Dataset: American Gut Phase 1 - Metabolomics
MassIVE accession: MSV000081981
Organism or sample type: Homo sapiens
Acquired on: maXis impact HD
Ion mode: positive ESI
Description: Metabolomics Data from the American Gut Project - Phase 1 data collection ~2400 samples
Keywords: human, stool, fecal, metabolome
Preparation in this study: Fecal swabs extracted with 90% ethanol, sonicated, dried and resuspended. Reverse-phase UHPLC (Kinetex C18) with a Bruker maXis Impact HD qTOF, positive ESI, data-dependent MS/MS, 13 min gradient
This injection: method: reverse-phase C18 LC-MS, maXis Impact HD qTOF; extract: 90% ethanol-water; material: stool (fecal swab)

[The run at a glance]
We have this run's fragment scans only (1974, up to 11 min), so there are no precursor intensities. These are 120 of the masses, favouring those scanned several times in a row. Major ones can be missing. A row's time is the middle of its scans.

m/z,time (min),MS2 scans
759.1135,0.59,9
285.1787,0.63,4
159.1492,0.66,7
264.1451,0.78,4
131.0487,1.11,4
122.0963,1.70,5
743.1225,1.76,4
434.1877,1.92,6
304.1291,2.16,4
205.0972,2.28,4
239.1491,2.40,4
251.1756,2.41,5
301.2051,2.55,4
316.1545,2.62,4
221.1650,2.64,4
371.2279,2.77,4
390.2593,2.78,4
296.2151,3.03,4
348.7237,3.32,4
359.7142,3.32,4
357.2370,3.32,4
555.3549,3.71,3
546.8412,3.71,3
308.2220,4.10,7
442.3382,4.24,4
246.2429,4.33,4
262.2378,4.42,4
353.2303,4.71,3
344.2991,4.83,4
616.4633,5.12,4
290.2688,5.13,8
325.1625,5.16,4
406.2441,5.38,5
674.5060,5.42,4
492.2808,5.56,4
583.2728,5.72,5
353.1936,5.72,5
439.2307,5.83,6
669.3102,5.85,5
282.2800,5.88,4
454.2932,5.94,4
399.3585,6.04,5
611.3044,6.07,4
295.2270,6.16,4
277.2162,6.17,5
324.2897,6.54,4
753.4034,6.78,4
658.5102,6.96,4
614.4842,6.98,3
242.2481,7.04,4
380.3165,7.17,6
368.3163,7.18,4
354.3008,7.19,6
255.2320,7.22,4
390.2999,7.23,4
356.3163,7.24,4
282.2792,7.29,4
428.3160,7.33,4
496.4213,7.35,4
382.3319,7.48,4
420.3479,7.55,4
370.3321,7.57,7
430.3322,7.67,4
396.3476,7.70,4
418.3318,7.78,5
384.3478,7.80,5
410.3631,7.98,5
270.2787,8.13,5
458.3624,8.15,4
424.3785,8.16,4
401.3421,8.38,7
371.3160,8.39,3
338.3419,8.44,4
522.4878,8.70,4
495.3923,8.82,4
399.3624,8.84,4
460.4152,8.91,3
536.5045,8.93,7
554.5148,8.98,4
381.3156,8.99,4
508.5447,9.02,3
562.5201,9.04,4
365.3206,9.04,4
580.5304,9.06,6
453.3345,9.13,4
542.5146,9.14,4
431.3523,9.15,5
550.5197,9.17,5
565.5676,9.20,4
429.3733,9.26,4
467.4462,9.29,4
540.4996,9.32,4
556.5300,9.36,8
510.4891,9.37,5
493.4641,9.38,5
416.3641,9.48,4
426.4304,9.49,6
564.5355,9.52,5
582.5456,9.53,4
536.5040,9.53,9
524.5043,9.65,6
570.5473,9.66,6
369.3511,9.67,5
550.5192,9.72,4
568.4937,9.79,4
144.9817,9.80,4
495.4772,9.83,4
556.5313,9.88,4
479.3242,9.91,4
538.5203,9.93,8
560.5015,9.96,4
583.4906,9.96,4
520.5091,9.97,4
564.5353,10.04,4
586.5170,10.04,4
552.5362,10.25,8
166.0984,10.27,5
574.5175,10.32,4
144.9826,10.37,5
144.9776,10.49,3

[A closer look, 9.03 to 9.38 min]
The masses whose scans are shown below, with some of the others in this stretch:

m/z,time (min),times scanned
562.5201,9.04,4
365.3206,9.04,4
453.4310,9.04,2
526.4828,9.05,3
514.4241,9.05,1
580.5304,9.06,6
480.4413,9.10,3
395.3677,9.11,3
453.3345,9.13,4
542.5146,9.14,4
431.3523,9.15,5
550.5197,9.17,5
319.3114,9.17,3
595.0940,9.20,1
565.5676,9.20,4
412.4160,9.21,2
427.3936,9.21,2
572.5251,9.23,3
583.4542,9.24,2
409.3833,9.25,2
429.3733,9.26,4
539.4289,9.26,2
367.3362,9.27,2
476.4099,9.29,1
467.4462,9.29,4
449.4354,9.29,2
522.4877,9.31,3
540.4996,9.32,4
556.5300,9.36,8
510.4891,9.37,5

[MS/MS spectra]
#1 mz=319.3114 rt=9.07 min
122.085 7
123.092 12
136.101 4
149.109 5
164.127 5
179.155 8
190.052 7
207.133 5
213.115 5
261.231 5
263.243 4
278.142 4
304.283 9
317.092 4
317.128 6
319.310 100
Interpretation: Tentative composition C21H39N2+.

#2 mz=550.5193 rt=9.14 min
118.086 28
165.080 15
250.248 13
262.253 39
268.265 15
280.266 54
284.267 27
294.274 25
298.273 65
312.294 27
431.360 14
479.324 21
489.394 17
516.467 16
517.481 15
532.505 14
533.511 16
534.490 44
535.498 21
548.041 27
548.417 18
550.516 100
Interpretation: Tentative composition C35H68NO3+.

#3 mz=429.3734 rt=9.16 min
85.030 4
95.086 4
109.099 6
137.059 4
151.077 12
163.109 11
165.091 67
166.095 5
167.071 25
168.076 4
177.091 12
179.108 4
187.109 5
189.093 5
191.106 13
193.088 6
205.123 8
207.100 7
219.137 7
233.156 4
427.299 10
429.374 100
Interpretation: Composition C29H49O2+; not identified further.
Annotated peaks: 429.374: C29H49O2+ (precursor); 219.137: C14H19O2+; 191.106: C12H15O2+; 177.091: C11H13O2+; 165.091: C10H13O2+; 137.059: C8H9O2+; 95.086: C7H11+

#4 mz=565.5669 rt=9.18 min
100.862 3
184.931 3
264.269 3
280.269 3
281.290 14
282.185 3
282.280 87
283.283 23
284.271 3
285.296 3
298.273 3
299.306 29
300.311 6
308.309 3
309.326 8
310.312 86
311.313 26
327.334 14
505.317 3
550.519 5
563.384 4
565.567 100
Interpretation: Composition C36H73N2O2+; not identified further. This scan alone may not settle the call.

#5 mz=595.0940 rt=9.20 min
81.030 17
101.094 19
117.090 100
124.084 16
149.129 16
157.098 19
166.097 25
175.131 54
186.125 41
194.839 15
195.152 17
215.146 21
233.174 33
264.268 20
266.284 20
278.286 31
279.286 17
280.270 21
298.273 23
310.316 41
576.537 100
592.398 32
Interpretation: Small ions: 166.097 C8H12N3O+. No formula scored well. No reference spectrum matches.

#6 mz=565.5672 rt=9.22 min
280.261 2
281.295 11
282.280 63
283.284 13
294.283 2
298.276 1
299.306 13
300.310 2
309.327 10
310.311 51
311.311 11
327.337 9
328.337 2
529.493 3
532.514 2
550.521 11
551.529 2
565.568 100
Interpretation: Likely N-[2-(hexadecanoylamino)ethyl]octadecanamide, CCCCCCCCCCCCCCCCCC(=O)NCCNC(=O)CCCCCCCCCCCCCCC or a close isomer (C36H72N2O2, [M+H]+).
Annotated peaks: 565.568: C36H73N2O2+ (precursor); 327.337: C20H43N2O+; 310.311: C20H40NO+; 309.327: C20H41N2+; 299.306: C18H39N2O+; 282.280: C18H36NO+; 281.295: C18H37N2+

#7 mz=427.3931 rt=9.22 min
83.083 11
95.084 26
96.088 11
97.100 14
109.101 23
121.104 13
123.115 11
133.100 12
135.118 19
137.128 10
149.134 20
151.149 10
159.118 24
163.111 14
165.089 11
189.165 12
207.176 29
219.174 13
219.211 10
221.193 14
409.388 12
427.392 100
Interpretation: Composition C30H51O+; not identified further.

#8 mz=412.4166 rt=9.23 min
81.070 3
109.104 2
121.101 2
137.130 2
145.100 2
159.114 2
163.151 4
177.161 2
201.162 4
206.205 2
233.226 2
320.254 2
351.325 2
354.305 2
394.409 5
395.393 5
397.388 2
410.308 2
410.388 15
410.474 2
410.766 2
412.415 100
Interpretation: Tentative composition C26H54NO2+. This scan alone may not settle the call.

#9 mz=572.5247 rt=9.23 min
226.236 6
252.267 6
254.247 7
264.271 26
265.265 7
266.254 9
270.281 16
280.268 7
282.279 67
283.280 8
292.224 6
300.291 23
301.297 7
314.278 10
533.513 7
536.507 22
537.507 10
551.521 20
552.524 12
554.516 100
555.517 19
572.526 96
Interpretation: Composition C34H70NO5+; not identified further. This scan alone may not settle the call.

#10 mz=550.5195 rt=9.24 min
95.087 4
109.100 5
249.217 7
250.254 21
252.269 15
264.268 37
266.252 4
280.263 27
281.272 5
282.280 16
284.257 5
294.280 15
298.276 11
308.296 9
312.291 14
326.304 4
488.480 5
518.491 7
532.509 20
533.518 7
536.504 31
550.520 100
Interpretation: Level 3: Cer 35:2;O2 | C35H67NO3 | [M+H]+. Only the total of carbons and double bonds is known.
Annotated peaks: 550.520: C35H68NO3+ (precursor); 536.504: C34H66NO3+ (loss of CH2); 532.509: C35H66NO2+ (loss of H2O); 518.491: C34H64NO2+ (loss of CH4O); 488.480: C33H62NO+ (loss of C2H6O2); 326.304: C20H40NO2+; 308.296: C20H38NO+; 284.257: C17H34NO2+; 280.263: C18H34NO+; 264.268: C18H34N+; 252.269: C17H34N+; 109.100: C8H13+

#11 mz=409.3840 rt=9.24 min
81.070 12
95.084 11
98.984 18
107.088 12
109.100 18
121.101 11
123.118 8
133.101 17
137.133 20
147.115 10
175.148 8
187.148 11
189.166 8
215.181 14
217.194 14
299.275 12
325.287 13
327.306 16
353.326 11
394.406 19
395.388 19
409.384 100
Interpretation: Tentative composition C30H49+.

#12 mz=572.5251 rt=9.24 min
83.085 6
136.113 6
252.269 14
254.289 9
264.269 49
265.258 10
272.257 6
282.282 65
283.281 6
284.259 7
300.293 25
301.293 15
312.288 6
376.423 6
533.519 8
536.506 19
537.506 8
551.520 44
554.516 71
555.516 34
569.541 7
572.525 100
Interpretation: Composition C34H70NO5+; not identified further. This scan alone may not settle the call.

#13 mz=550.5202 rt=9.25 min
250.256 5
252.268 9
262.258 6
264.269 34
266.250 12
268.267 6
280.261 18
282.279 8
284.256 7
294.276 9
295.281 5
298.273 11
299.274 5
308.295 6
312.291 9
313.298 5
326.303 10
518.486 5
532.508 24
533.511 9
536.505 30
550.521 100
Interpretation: Fragments are those of a ceramide. Mass fits Cer 18:1;O2/17:1, C35H67NO3, as [M+H]+.
Annotated peaks: 550.521: C35H68NO3+ (precursor); 536.505: C34H66NO3+ (loss of CH2); 532.508: C35H66NO2+ (loss of H2O); 308.295: C20H38NO+; 298.273: C18H36NO2+; 282.279: C18H36NO+; 264.269: C18H34N+; 252.268: C17H34N+

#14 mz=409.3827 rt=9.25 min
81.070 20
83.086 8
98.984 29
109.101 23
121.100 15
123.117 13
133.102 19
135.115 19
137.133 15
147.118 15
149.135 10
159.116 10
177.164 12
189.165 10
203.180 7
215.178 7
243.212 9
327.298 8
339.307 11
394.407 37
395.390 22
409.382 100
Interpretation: Tentative composition C30H49+.

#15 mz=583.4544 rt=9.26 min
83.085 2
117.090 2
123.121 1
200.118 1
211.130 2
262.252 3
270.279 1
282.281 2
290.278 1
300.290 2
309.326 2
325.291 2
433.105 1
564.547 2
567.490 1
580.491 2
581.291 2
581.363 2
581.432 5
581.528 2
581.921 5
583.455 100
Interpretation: Small ions: 83.085 C6H11+. No formula scored well. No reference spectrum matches.

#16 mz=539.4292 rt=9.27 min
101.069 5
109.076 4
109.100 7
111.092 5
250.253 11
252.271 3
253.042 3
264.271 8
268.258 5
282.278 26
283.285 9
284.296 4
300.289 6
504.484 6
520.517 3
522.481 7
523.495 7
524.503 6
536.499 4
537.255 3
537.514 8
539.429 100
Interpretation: Small ions: 109.076 C6H9N2+. No formula scored well. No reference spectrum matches.

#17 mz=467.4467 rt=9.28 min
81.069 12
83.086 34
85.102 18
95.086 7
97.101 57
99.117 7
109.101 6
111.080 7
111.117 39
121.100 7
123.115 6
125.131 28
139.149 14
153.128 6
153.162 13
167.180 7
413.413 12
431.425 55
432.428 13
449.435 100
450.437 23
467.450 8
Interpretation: Likely formula C30H58O3 ([M+H]+, ion C30H59O3+).
Annotated peaks: 467.450: C30H59O3+ (precursor); 449.435: C30H57O2+ (loss of H2O); 431.425: C30H55O+ (loss of 2 H2O); 413.413: C30H53+ (loss of 3 H2O); 167.180: C12H23+; 153.128: C10H17O+; 139.149: C10H19+; 125.131: C9H17+; 111.117: C8H15+; 111.080: C7H11O+; 109.101: C8H13+; 99.117: C7H15+; 97.101: C7H13+; 95.086: C7H11+; 85.102: C6H13+; 83.086: C6H11+; 81.069: C6H9+

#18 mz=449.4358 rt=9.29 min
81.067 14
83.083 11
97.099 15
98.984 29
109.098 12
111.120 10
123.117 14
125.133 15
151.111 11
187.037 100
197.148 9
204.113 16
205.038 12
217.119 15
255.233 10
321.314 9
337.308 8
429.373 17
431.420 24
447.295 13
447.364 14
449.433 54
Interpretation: Comes out with scan 17, and together they fit one molecule, C30H58O3, as [M+H]+ there and [M+H-H2O]+ here. Going by this scan only: Small ions: 151.111 C10H15O+, 125.133 C9H17+, 123.117 C9H15+. No formula scored well. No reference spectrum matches.

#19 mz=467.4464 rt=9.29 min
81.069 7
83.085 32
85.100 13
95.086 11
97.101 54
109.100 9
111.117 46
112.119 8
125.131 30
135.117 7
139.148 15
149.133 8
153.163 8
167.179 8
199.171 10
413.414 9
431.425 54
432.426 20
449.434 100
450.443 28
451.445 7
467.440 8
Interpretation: Likely formula C30H58O3 ([M+H]+, ion C30H59O3+).
Annotated peaks: 467.440: C30H59O3+ (precursor); 449.434: C30H57O2+ (loss of H2O); 431.425: C30H55O+ (loss of 2 H2O); 413.414: C30H53+ (loss of 3 H2O); 167.179: C12H23+; 139.148: C10H19+; 135.117: C10H15+; 125.131: C9H17+; 111.117: C8H15+; 109.100: C8H13+; 97.101: C7H13+; 95.086: C7H11+; 85.100: C6H13+; 83.085: C6H11+

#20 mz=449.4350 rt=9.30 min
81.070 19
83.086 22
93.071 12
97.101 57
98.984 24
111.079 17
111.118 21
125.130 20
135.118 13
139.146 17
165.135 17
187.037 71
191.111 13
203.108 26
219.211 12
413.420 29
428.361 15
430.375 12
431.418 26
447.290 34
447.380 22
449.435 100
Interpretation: Comes out with scan 17, and together they fit one molecule, C30H58O3, as [M+H]+ there and [M+H-H2O]+ here. The ion is then C30H57O2+.

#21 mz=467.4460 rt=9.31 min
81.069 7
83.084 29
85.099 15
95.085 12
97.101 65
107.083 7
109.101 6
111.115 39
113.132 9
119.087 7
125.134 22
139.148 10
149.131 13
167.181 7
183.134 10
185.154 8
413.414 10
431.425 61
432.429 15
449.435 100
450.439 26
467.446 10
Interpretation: Likely formula C30H58O3 ([M+H]+, ion C30H59O3+).
Annotated peaks: 467.446: C30H59O3+ (precursor); 449.435: C30H57O2+ (loss of H2O); 431.425: C30H55O+ (loss of 2 H2O); 413.414: C30H53+ (loss of 3 H2O); 185.154: C11H21O2+; 139.148: C10H19+; 113.132: C8H17+; 109.101: C8H13+; 97.101: C7H13+; 95.085: C7H11+; 81.069: C6H9+

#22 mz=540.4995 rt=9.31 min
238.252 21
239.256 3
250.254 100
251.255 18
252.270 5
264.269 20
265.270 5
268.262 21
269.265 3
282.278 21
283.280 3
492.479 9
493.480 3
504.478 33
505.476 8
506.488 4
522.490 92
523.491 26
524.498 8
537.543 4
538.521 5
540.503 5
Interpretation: Composition C33H66NO4+; not identified further. This scan alone may not settle the call.

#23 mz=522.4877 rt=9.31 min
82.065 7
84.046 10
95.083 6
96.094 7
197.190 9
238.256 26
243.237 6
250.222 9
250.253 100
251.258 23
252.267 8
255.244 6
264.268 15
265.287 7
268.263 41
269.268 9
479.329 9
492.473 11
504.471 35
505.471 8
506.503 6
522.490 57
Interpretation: Likely the lipid Cer 33:2;O2 (C33H63NO3, [M+H]+).
Annotated peaks: 522.490: C33H64NO3+ (precursor); 268.263: C17H34NO+; 264.268: C18H34N+; 250.253: C17H32N+; 197.190: C13H25O+; 82.065: C5H8N+

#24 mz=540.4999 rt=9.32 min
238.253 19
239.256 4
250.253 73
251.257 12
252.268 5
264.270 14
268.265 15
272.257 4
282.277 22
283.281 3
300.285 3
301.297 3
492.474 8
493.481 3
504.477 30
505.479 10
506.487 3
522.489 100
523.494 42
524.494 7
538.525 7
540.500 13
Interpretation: Composition C33H66NO4+; not identified further.
Annotated peaks: 540.500: C33H66NO4+ (precursor); 522.489: C33H64NO3+ (loss of H2O); 504.477: C33H62NO2+ (loss of 2 H2O); 252.268: C17H34N+; 250.253: C17H32N+; 238.253: C16H32N+

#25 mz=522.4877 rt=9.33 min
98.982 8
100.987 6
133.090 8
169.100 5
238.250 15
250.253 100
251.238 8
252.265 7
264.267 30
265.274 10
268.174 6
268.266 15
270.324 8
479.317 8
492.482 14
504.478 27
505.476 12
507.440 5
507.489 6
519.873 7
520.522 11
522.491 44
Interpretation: Likely the lipid Cer 33:2;O2 (C33H63NO3, [M+H]+).
Annotated peaks: 522.491: C33H64NO3+ (precursor); 504.478: C33H62NO2+ (loss of H2O); 264.267: C18H34N+; 251.238: C17H31O+; 250.253: C17H32N+

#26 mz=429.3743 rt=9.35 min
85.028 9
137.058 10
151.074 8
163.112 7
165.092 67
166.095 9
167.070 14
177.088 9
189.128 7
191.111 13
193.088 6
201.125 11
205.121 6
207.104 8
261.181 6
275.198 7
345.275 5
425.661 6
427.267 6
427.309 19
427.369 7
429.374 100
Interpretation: Composition C29H49O2+; not identified further. This scan alone may not settle the call.

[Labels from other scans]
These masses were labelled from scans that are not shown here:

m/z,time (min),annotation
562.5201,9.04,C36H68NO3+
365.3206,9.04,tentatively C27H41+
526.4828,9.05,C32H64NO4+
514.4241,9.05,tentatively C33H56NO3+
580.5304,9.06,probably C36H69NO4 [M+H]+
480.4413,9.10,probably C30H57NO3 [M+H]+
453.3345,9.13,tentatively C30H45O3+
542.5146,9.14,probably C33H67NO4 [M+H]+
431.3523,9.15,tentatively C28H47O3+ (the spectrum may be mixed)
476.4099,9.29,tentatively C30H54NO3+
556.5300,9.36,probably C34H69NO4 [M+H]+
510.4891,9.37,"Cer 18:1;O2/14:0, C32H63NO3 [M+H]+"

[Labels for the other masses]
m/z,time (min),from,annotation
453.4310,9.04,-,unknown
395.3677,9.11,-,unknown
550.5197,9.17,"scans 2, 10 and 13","Cer 35:2;O2, C35H67NO3 [M+H]+"
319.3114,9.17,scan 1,tentatively C21H39N2+
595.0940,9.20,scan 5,unknown
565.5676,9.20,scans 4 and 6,"likely N-[2-(hexadecanoylamino)ethyl]octadecanamide or an isomer, C36H72N2O2 [M+H]+, usually a lab contaminant"
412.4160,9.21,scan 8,tentatively C26H54NO2+
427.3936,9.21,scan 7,probably C30H51O+
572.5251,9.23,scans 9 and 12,probably C34H70NO5+
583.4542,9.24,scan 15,unknown
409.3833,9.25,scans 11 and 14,tentatively C30H49+
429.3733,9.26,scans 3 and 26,C29H49O2+
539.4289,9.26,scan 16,unknown
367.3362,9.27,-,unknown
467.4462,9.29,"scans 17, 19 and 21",probably C30H58O3 [M+H]+
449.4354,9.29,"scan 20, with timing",probably [M+H-H2O]+ of the molecule that gives 467.4462 (C30H58O3)
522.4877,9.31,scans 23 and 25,"likely Cer 33:2;O2, C33H63NO3 [M+H]+"
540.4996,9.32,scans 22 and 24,probably C33H66NO4+

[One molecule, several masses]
- At 9.29 min, 2 masses probably come from one molecule, C30H58O3: 467.4462 [M+H]+ and 449.4354 [M+H-H2O]+.